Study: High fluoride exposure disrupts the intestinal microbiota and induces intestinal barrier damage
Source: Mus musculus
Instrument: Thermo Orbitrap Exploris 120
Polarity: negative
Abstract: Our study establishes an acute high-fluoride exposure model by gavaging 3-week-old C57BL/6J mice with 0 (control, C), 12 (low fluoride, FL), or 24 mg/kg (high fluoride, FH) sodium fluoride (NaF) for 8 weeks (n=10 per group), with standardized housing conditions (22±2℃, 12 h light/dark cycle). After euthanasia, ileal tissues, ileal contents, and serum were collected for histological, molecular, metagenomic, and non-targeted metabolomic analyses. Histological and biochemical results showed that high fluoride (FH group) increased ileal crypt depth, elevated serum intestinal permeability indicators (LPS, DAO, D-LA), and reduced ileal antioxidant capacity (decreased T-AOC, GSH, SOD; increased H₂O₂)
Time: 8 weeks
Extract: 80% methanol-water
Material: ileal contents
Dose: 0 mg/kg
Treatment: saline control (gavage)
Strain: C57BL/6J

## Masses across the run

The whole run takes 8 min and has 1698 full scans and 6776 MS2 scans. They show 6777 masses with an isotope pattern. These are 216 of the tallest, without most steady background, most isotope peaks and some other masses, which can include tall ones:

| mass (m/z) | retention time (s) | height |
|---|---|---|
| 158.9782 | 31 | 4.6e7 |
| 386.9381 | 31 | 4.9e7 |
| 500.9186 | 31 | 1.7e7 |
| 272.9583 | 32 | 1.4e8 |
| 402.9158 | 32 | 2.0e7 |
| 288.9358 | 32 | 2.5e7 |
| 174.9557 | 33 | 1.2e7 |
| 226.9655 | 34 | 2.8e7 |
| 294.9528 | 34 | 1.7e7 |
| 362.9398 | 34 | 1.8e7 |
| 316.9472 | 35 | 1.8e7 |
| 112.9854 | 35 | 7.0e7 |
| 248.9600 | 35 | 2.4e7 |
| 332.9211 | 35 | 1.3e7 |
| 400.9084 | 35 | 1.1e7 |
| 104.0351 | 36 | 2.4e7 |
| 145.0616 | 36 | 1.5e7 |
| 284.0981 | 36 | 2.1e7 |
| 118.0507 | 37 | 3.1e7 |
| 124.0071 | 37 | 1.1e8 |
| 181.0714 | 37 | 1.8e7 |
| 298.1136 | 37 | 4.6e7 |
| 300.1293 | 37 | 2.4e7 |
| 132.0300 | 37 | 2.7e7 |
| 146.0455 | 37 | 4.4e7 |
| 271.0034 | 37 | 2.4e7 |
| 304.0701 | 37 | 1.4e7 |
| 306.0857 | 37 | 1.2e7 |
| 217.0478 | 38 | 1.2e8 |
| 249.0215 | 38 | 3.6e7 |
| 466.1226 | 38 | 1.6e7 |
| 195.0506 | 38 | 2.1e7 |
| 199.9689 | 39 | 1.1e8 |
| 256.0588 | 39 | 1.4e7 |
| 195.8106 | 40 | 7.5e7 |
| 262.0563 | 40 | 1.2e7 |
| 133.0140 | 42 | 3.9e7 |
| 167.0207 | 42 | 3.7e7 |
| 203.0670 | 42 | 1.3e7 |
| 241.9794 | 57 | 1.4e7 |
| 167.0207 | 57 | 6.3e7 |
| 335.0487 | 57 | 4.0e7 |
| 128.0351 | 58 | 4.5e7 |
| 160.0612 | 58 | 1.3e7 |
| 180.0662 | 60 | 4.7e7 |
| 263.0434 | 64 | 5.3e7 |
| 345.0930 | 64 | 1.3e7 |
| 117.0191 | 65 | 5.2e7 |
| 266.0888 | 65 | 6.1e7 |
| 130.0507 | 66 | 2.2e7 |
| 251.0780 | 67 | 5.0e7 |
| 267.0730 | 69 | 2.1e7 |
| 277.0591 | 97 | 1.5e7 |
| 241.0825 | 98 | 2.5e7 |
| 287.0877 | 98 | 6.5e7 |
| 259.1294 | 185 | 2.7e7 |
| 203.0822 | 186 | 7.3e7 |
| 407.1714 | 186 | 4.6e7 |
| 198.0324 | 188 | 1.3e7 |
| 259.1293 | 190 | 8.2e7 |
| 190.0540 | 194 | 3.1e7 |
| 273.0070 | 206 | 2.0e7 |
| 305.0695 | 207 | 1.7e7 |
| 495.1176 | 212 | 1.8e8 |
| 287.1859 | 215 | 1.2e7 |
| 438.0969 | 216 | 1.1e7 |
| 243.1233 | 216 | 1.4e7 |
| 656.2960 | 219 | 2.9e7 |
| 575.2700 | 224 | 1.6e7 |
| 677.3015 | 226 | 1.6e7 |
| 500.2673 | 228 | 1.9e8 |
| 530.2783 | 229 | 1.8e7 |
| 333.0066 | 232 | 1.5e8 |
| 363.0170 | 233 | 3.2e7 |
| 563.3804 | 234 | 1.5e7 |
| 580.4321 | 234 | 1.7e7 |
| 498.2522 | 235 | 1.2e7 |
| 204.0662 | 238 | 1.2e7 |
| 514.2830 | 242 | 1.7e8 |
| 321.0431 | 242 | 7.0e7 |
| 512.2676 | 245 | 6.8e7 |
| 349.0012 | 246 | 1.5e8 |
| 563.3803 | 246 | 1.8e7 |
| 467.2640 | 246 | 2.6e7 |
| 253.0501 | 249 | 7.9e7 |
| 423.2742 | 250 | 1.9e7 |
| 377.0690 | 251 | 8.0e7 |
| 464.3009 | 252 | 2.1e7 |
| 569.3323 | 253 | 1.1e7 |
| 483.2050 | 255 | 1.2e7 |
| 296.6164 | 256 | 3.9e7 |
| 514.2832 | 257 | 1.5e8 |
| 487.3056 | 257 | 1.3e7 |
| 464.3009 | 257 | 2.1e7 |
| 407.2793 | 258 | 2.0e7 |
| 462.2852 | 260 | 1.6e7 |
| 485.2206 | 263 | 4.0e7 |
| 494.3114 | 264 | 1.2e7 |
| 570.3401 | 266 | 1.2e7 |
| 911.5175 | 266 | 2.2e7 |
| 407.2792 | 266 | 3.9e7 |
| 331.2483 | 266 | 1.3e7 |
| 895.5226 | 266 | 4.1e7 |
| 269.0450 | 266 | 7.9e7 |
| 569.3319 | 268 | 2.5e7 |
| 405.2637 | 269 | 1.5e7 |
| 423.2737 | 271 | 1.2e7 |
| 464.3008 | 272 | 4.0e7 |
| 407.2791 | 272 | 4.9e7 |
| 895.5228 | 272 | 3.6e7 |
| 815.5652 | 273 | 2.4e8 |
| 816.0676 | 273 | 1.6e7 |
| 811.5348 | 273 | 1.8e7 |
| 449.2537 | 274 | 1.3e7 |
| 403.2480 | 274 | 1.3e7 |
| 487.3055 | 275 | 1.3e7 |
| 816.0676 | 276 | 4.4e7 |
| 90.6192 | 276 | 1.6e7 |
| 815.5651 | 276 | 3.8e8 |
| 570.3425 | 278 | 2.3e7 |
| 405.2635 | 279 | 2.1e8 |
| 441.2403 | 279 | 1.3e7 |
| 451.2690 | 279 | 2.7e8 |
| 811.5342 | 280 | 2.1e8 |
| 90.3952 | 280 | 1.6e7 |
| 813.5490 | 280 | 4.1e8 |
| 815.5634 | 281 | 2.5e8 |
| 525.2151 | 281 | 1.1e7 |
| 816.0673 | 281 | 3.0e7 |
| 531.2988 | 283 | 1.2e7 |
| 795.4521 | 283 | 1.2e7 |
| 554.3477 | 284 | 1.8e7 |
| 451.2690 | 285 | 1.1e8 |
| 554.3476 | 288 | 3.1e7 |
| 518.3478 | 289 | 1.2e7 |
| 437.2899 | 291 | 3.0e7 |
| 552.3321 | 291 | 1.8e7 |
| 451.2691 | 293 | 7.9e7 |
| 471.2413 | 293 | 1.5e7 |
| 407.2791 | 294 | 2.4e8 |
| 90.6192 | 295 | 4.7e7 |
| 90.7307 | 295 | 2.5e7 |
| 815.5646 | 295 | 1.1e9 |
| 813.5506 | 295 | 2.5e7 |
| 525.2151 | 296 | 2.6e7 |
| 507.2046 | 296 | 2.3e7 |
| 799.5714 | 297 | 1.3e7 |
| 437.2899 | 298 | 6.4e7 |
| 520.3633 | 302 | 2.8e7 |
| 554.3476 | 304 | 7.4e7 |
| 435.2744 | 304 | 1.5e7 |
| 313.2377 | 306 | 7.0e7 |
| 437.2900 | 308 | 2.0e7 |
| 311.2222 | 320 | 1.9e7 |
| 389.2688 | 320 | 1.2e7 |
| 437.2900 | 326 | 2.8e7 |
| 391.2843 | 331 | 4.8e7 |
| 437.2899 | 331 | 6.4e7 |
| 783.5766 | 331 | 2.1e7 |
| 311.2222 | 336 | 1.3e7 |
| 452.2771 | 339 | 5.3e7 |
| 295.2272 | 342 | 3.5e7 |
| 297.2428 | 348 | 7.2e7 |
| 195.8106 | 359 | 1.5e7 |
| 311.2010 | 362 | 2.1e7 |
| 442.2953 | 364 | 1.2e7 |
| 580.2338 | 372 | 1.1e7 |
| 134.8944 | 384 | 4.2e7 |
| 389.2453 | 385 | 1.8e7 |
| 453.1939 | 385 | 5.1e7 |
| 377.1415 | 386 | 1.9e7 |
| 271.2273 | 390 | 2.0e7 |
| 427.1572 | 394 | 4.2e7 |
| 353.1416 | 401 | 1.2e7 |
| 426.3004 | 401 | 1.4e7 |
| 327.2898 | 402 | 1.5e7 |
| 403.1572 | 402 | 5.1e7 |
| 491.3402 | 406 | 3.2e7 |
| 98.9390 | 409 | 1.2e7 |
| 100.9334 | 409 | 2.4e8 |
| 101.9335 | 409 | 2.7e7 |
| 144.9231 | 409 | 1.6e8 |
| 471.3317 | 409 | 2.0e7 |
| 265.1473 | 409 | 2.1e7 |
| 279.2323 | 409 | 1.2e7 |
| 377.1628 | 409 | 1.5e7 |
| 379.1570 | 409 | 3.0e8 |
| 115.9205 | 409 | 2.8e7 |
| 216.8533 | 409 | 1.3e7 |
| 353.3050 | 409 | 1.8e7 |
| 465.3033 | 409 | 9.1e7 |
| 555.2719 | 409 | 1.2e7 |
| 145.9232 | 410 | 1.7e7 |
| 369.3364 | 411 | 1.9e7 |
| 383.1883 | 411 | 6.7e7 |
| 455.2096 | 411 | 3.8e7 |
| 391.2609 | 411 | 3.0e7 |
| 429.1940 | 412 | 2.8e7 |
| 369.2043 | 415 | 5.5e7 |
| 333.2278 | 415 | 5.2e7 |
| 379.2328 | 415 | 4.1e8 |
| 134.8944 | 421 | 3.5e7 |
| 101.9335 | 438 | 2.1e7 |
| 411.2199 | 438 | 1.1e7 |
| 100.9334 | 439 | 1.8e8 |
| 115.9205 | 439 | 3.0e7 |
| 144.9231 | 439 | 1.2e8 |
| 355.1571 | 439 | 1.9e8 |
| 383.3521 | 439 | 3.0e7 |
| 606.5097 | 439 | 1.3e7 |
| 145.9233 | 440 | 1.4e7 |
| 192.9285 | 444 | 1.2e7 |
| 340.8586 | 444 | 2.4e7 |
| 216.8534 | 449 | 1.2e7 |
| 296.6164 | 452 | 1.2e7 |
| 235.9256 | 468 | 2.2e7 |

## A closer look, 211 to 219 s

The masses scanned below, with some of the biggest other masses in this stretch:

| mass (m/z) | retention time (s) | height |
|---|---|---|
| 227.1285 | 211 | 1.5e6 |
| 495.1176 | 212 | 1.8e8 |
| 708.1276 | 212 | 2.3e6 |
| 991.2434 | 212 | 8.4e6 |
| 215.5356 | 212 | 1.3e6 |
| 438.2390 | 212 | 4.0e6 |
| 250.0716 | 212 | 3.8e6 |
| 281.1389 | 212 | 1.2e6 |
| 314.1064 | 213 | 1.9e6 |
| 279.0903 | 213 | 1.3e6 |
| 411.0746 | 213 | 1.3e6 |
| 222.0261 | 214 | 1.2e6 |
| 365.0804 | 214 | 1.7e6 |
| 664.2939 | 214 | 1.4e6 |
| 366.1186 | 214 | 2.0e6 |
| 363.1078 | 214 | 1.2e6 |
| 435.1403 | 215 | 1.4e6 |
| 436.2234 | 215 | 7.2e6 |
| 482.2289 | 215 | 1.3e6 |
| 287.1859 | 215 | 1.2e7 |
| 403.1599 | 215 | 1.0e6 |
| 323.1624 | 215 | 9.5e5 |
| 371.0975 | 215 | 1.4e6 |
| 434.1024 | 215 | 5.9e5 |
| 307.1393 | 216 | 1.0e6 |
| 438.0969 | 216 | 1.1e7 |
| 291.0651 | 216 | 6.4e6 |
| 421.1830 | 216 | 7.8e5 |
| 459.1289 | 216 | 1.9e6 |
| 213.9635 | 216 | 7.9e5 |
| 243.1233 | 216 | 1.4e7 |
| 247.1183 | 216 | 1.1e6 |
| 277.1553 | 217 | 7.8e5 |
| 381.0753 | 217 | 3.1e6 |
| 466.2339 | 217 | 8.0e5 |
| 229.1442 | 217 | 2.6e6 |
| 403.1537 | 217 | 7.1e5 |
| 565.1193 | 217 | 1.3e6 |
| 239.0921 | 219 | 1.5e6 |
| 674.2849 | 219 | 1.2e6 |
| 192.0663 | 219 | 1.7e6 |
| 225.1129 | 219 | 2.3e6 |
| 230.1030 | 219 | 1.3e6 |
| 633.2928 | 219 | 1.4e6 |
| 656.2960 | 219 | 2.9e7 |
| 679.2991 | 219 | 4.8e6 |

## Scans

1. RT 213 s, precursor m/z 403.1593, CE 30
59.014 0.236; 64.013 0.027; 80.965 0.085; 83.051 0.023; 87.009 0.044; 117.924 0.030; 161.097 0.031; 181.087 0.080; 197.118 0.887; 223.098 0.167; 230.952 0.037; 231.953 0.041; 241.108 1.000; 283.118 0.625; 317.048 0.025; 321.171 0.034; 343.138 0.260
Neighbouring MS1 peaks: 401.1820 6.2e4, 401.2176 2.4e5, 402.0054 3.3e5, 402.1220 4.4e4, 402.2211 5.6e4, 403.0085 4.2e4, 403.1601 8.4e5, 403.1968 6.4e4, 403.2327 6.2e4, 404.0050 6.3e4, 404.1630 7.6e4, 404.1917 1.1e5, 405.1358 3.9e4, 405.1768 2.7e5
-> Ion formula C18H27O10-; adduct and structure open. Confidence 1.00.
Assigned peaks:
59.014 = C2H3O2-
87.009 = C3H3O3-
181.087 = C10H13O3-
197.118 = C11H17O3-
241.108 = C12H17O5-
283.118 = C14H19O6-
343.138 = C16H23O8- (loss of C2H4O2)

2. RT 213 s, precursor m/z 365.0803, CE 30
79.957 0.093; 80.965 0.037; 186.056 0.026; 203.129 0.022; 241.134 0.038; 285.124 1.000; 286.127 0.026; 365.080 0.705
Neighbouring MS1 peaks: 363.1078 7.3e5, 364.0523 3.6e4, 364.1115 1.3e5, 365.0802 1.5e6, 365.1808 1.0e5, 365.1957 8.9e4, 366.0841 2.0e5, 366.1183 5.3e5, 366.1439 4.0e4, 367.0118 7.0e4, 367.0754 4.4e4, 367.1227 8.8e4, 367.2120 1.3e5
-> Likely formula C16H18N2O6S ([M-H]-, ion C16H17N2O6S-). Confidence 0.96.
Assigned peaks:
285.124 = C16H17N2O3- (loss of SO3)
365.080 = precursor

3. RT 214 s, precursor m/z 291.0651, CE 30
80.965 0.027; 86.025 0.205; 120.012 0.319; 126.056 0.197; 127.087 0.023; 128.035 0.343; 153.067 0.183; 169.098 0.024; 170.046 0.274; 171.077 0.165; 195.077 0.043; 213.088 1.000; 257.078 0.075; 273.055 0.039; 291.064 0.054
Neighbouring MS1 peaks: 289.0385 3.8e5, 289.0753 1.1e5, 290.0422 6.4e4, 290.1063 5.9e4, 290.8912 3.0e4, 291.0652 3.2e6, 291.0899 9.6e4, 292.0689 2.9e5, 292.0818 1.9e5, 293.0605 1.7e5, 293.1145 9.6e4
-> Ion formula C10H15N2O6S-; adduct and structure open. Confidence 1.00. Likely class: Carboxylic acids and derivatives.
Assigned peaks:
86.025 = C3H4NO2-
120.012 = C3H6NO2S-
126.056 = C6H8NO2-
128.035 = C5H6NO3-
153.067 = C7H9N2O2-
170.046 = C7H8NO4-
171.077 = C7H11N2O3-
195.077 = C9H11N2O3- (loss of CH4O3S)
213.088 = C9H13N2O4- (loss of CH2O2S)
257.078 = C10H13N2O6- (loss of H2S)
291.064 = precursor

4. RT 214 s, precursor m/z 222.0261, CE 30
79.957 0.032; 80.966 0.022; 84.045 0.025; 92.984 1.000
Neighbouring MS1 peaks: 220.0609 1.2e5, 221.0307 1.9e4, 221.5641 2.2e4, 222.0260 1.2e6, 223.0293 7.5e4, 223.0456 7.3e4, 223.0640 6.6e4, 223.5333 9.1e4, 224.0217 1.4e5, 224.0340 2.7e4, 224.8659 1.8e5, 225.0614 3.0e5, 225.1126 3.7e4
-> Ion formula C7H12NO3S2-; adduct and structure open. Another ion of the same compound would help confirm this. Confidence 0.94.
Assigned peaks:
92.984 = C2H5S2-

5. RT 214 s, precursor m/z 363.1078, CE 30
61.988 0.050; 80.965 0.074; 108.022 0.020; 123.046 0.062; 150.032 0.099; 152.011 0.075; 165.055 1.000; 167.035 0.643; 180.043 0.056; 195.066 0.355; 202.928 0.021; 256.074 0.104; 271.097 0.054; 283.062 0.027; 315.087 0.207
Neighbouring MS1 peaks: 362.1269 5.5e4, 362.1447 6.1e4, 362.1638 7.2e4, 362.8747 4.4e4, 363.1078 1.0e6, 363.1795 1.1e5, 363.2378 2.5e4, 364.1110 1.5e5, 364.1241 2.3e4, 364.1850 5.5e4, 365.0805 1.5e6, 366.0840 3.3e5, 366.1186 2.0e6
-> Ion formula C18H19O8-; adduct and structure open. Confidence 1.00. Likely class: Benzene and substituted derivatives.
Assigned peaks:
123.046 = C7H7O2-
165.055 = C9H9O3-
167.035 = C8H7O4-
195.066 = C10H11O4-
256.074 = C15H12O4-•
271.097 = C16H15O4- (loss of C2H4O4)
315.087 = C17H15O6- (loss of CH4O2)

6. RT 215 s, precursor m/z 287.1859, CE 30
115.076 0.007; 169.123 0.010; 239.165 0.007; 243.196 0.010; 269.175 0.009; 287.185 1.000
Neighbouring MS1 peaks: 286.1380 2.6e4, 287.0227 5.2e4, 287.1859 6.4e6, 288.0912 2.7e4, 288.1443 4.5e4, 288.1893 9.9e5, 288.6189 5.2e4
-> Ion formula C15H27O5-; adduct and structure open. Confidence 1.00.
Assigned peaks:
115.076 = C6H11O2-
169.123 = C10H17O2-
239.165 = C14H23O3- (loss of CH4O2)
243.196 = C14H27O3- (loss of CO2)
269.175 = C15H25O4- (loss of H2O)
287.185 = precursor

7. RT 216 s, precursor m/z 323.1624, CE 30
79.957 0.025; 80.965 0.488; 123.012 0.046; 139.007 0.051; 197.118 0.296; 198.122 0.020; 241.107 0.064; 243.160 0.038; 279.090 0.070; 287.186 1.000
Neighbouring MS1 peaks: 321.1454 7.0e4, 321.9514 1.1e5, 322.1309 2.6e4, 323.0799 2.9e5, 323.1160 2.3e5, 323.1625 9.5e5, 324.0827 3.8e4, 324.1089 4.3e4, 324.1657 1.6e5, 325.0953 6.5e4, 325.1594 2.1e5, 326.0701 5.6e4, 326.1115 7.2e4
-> Likely formula C15H28O5 ([M+Cl]-, ion C15H28ClO5-). Another ion of the same compound would help confirm this. Confidence 0.92.
Assigned peaks:
287.186 = C15H27O5- (loss of HCl)

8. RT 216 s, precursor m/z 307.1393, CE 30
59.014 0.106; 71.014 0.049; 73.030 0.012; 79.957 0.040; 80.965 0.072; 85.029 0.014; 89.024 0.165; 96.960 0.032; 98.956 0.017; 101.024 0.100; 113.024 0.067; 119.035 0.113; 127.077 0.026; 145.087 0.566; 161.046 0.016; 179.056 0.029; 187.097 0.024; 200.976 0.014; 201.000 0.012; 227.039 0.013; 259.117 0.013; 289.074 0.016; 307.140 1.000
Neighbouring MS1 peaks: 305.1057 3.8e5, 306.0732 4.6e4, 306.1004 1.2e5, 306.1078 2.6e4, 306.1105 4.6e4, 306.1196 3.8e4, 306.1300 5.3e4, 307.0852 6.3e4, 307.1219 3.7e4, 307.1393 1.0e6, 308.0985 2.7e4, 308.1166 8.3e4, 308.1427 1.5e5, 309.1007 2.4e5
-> Ion formula C13H23O8-; adduct and structure open. Confidence 1.00. Likely class: Fatty Acyls.
Assigned peaks:
59.014 = C2H3O2-
71.014 = C3H3O2-
89.024 = C3H5O3-
101.024 = C4H5O3-
113.024 = C5H5O3-
119.035 = C4H7O4-
127.077 = C7H11O2-
145.087 = C7H13O3-
179.056 = C6H11O6-
187.097 = C9H15O4-
307.140 = precursor

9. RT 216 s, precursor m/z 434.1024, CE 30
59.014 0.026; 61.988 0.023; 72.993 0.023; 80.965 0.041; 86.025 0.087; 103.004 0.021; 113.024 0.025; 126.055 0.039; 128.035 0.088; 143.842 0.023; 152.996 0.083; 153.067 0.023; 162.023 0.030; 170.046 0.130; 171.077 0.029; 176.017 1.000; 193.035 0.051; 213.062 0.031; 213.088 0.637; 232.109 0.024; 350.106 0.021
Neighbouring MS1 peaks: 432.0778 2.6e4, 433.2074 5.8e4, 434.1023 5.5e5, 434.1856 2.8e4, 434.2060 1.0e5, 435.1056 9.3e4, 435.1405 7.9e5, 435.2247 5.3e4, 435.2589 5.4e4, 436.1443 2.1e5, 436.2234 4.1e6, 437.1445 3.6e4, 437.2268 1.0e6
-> Tentative formulas, best first: C19H20N3O7S-, score 0.38.

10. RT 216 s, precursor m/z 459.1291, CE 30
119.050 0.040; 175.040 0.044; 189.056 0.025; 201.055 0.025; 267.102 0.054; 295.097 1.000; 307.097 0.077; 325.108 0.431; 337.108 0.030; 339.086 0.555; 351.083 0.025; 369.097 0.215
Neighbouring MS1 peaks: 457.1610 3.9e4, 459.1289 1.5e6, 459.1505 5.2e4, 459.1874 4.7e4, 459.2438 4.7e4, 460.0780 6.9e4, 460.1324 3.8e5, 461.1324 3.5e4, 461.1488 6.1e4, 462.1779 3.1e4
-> Likely formula C23H24O10 ([M-H]-, ion C23H23O10-). Confidence 0.94.
Assigned peaks:
175.040 = C10H7O3-
267.102 = C17H15O3-
295.097 = C18H15O4-
307.097 = C19H15O4-
325.108 = C19H17O5-
339.086 = C19H15O6-
369.097 = C20H17O7- (loss of C3H6O3)

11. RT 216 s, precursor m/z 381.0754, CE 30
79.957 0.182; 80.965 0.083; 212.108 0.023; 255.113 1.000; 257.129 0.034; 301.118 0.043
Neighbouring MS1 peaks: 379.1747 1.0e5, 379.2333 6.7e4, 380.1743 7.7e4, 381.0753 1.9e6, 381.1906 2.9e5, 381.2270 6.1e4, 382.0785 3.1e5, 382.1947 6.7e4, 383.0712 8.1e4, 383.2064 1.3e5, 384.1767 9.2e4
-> Level 4: C16H18N2O7S | [M-H]-.
Assigned peaks:
80.965 = HO3S-
255.113 = C15H15N2O2-
301.118 = C16H17N2O4- (loss of SO3)

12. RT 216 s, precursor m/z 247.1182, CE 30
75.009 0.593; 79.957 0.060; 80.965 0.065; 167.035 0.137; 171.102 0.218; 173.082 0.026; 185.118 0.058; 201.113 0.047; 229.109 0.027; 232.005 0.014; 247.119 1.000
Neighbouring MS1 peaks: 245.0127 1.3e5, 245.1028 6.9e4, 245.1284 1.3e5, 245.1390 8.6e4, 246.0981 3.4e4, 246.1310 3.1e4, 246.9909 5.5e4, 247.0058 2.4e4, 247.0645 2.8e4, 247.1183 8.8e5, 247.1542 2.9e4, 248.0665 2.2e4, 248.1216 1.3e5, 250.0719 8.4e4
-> C11H20O6, [M-H]-, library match (level 2). SMILES O=C(O)CCCCCCCC(O)C(O)C(=O)O Lipid shorthand: FA 11:1;O4. (Organic acids and derivatives > Hydroxy acids and derivatives).
Assigned peaks:
75.009 = C2H3O3-
171.102 = C9H15O3- (piece *C(O)CCCCCCCC(=O)O)
185.118 = C10H17O3- (loss of CH2O3)
201.113 = C10H17O4- (loss of CH2O2)
229.109 = C11H17O5- (loss of H2O)
247.119 = precursor

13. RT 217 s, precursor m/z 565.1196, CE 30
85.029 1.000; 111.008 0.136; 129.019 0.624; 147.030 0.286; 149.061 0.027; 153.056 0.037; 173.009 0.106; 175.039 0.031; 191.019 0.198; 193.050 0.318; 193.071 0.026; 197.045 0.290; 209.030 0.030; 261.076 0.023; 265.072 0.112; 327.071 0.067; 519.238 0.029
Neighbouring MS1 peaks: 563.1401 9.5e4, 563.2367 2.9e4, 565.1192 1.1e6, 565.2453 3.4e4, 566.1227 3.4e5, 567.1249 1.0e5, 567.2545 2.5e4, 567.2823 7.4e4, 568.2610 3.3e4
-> Likely formula C25H26O15 ([M-H]-, ion C25H25O15-). Confidence 1.00. Likely class: Organooxygen compounds.
Chance of each structure for C25H26O15 [M-H]-:
COc1cc(C=CC(=O)OC(C(=O)O)C(O)C(O)C(OC(=O)c2cc(OC)c(O)c(OC)c2)C(=O)O)ccc1O (in silico) 0.09
COc1cc(C=CC(=O)OC(C(O)C(=O)O)C(O)C(OC(=O)c2cc(OC)c(O)c(OC)c2)C(=O)O)ccc1O (in silico) 0.04
COc1cc(C=CC(=O)OC(C(OC(=O)c2cc(OC)c(O)c(OC)c2)C(=O)O)C(O)C(O)C(=O)O)ccc1O (in silico) 0.03
none of these 0.84
Assigned peaks:
85.029 = C4H5O2-
111.008 = C5H3O3-
129.019 = C5H5O4-
147.030 = C5H7O5-
173.009 = C6H5O6-
191.019 = C6H7O7-
193.050 = C10H9O4-
197.045 = C9H9O5-
265.072 = C13H13O6-
327.071 = C14H15O9-

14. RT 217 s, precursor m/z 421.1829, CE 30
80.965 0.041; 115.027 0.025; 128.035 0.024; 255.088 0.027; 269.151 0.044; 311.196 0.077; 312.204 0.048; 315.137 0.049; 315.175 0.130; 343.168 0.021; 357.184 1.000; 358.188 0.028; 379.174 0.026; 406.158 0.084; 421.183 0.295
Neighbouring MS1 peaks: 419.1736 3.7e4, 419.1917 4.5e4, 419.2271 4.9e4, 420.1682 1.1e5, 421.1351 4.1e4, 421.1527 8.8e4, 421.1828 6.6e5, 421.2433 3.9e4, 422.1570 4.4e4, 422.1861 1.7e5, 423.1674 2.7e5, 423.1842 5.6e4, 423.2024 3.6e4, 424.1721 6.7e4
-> Tentative formulas, best first: C18H33N2O5S2-, score 0.11.

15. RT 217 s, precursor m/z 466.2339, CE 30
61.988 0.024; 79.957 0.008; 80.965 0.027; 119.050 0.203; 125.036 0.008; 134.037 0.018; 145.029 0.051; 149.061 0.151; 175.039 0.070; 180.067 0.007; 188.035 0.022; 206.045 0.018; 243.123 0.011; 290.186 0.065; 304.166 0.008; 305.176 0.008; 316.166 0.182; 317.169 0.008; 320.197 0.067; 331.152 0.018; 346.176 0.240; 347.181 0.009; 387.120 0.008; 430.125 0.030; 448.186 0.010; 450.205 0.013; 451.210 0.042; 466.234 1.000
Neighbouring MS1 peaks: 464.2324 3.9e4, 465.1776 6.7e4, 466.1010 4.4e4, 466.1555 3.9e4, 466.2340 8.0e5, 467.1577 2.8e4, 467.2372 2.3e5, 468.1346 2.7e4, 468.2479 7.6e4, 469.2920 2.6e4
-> Ion formula C26H32N3O5-; adduct and structure open. Confidence 1.00.
Assigned peaks:
119.050 = C8H7O-
145.029 = C9H5O2-
149.061 = C9H9O2-
175.039 = C10H7O3-
188.035 = C10H6NO3-
206.045 = C10H8NO4-
243.123 = C12H19O5-
290.186 = C16H24N3O2-
316.166 = C17H22N3O3-
320.197 = C17H26N3O3-
346.176 = C18H24N3O4-
451.210 = C25H29N3O5-•
466.234 = precursor

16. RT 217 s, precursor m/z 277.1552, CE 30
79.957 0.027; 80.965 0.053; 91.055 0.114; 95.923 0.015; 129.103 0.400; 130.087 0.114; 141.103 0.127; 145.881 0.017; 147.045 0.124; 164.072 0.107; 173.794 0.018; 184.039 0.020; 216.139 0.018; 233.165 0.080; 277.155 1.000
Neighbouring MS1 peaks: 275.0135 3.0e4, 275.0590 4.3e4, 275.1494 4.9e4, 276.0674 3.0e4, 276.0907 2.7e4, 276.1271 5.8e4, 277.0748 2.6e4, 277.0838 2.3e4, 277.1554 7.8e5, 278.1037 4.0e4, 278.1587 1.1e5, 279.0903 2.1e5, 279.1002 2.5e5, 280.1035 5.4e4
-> [M-H]- of C15H22N2O3: H-Ile-Phe, CCC(C)C(N)C(=O)NC(Cc1ccccc1)C(=O)O, or an isomer much like it. Confidence 0.93. Likely class: Carboxylic acids and derivatives.
Assigned peaks:
91.055 = C7H7-
129.103 = C6H13N2O-
130.087 = C6H12NO2-
141.103 = C7H13N2O-
147.045 = C9H7O2-
164.072 = C9H10NO2-
216.139 = C14H18NO- (loss of CH3NO2)
233.165 = C14H21N2O- (loss of CO2)
277.155 = precursor

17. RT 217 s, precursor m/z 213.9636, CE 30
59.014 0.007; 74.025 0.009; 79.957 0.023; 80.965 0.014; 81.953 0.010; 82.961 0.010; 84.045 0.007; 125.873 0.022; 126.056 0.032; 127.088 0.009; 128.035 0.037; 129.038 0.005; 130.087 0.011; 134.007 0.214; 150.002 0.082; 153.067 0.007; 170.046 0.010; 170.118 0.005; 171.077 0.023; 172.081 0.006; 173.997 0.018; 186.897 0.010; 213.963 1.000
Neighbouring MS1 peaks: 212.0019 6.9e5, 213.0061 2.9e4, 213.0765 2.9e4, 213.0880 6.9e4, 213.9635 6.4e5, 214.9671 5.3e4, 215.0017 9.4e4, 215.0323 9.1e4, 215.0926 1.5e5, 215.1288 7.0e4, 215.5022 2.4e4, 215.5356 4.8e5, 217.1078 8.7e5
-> [M-H]- of C7H5NO3S2; a weak lead is 2-Benzothiazolesulfonic acid, O=S(=O)(O)c1nc2ccccc2s1 or something close to it. Confidence 0.53.
Chance of each structure for C7H5NO3S2 [M-H]-:
2-Benzothiazolesulfonic acid, O=S(=O)(O)c1nc2ccccc2s1 0.47
4-isothiocyanatobenzenesulfonic acid, O=S(=O)(O)c1ccc(N=C=S)cc1 0.03
none of these 0.50
Assigned peaks:
134.007 = C7H4NS- (loss of SO3)
150.002 = C7H4NOS- (loss of O2S)
213.963 = precursor

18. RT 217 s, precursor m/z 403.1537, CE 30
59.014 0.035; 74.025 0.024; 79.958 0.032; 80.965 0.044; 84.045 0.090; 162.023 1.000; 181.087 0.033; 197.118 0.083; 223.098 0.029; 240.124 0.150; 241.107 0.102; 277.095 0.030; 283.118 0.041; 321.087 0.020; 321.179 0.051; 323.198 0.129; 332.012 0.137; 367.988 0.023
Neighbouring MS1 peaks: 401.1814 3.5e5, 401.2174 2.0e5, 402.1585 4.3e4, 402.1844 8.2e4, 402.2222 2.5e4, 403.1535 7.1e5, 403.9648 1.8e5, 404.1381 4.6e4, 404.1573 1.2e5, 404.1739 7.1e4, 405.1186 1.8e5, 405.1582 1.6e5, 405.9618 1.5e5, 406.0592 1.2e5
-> Losses from the precursor: SO3 to 323.198. Tentative formulas, best first: C17H27N2O7S-, score 0.73. Top candidate: [M-H]- of C17H28N2O7S. If C17H27N2O7S-: peaks explained: 323.198 C17H27N2O4-, 283.118 C14H19O6-, 241.107 C12H17O5-, 240.124 C12H18NO4-, 197.118 C11H17O3-, 162.023 C5H8NO3S-, 84.045 C4H6NO-, 80.965 HO3S-.

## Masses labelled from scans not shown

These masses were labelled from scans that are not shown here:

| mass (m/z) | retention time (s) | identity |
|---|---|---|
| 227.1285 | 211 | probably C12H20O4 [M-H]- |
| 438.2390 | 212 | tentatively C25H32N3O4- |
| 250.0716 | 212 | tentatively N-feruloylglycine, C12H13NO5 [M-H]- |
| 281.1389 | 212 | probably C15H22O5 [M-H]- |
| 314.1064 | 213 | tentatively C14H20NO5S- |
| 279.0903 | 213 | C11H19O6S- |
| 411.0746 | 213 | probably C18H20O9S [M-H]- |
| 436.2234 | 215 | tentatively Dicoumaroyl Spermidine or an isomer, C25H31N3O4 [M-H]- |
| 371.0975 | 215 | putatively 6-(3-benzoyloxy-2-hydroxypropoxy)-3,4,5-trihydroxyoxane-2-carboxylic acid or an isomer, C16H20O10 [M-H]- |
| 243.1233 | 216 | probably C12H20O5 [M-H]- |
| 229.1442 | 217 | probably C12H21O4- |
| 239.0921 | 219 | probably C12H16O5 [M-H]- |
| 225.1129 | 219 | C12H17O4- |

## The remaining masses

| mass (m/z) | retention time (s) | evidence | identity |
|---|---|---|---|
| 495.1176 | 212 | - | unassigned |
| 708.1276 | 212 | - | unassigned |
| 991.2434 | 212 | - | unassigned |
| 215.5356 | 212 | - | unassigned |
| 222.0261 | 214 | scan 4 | probably C7H12NO3S2- |
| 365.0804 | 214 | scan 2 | probably C16H18N2O6S [M-H]- |
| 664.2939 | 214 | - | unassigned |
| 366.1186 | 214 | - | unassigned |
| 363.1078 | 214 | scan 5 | C18H19O8- |
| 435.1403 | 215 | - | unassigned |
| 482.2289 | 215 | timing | probably [M+HCOO]- of the molecule that gives 436.2234 (tentatively Dicoumaroyl Spermidine or an isomer) |
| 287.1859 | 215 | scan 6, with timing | probably [M-H]- of the molecule that gives 323.1624 (C15H28O5) |
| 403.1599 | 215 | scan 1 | C18H27O10- |
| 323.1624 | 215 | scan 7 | probably C15H28O5 [M+Cl]- |
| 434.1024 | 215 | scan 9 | unassigned |
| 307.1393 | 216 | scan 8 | C13H23O8- |
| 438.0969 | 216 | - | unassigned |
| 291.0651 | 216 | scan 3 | C10H15N2O6S- |
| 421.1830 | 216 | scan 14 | unassigned |
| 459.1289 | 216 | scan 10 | probably C23H24O10 [M-H]- |
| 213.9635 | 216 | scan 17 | tentatively 2-Benzothiazolesulfonic acid or an isomer, C7H5NO3S2 [M-H]-, usually a lab contaminant |
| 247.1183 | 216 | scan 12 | putatively O=C(O)CCCCCCCC(O)C(O)C(=O)O, C11H20O6 [M-H]- |
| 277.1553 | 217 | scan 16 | H-Ile-Phe or an isomer, C15H22N2O3 [M-H]- |
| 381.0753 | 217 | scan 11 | probably C16H18N2O7S [M-H]- |
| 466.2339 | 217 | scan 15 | C26H32N3O5- |
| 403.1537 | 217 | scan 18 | unassigned |
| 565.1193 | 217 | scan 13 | probably C25H26O15 [M-H]- |
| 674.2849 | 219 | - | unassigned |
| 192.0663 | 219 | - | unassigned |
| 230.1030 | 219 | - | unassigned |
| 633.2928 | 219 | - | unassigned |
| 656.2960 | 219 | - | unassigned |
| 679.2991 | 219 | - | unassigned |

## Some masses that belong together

- At 215 s, 2 masses probably come from one molecule, tentatively Dicoumaroyl Spermidine or an isomer (C25H31N3O4): 436.2234 [M-H]- and 482.2289 [M+HCOO]-.
- At 215 s, 2 masses probably come from one molecule, C15H28O5: 323.1624 [M+Cl]- and 287.1859 [M-H]-.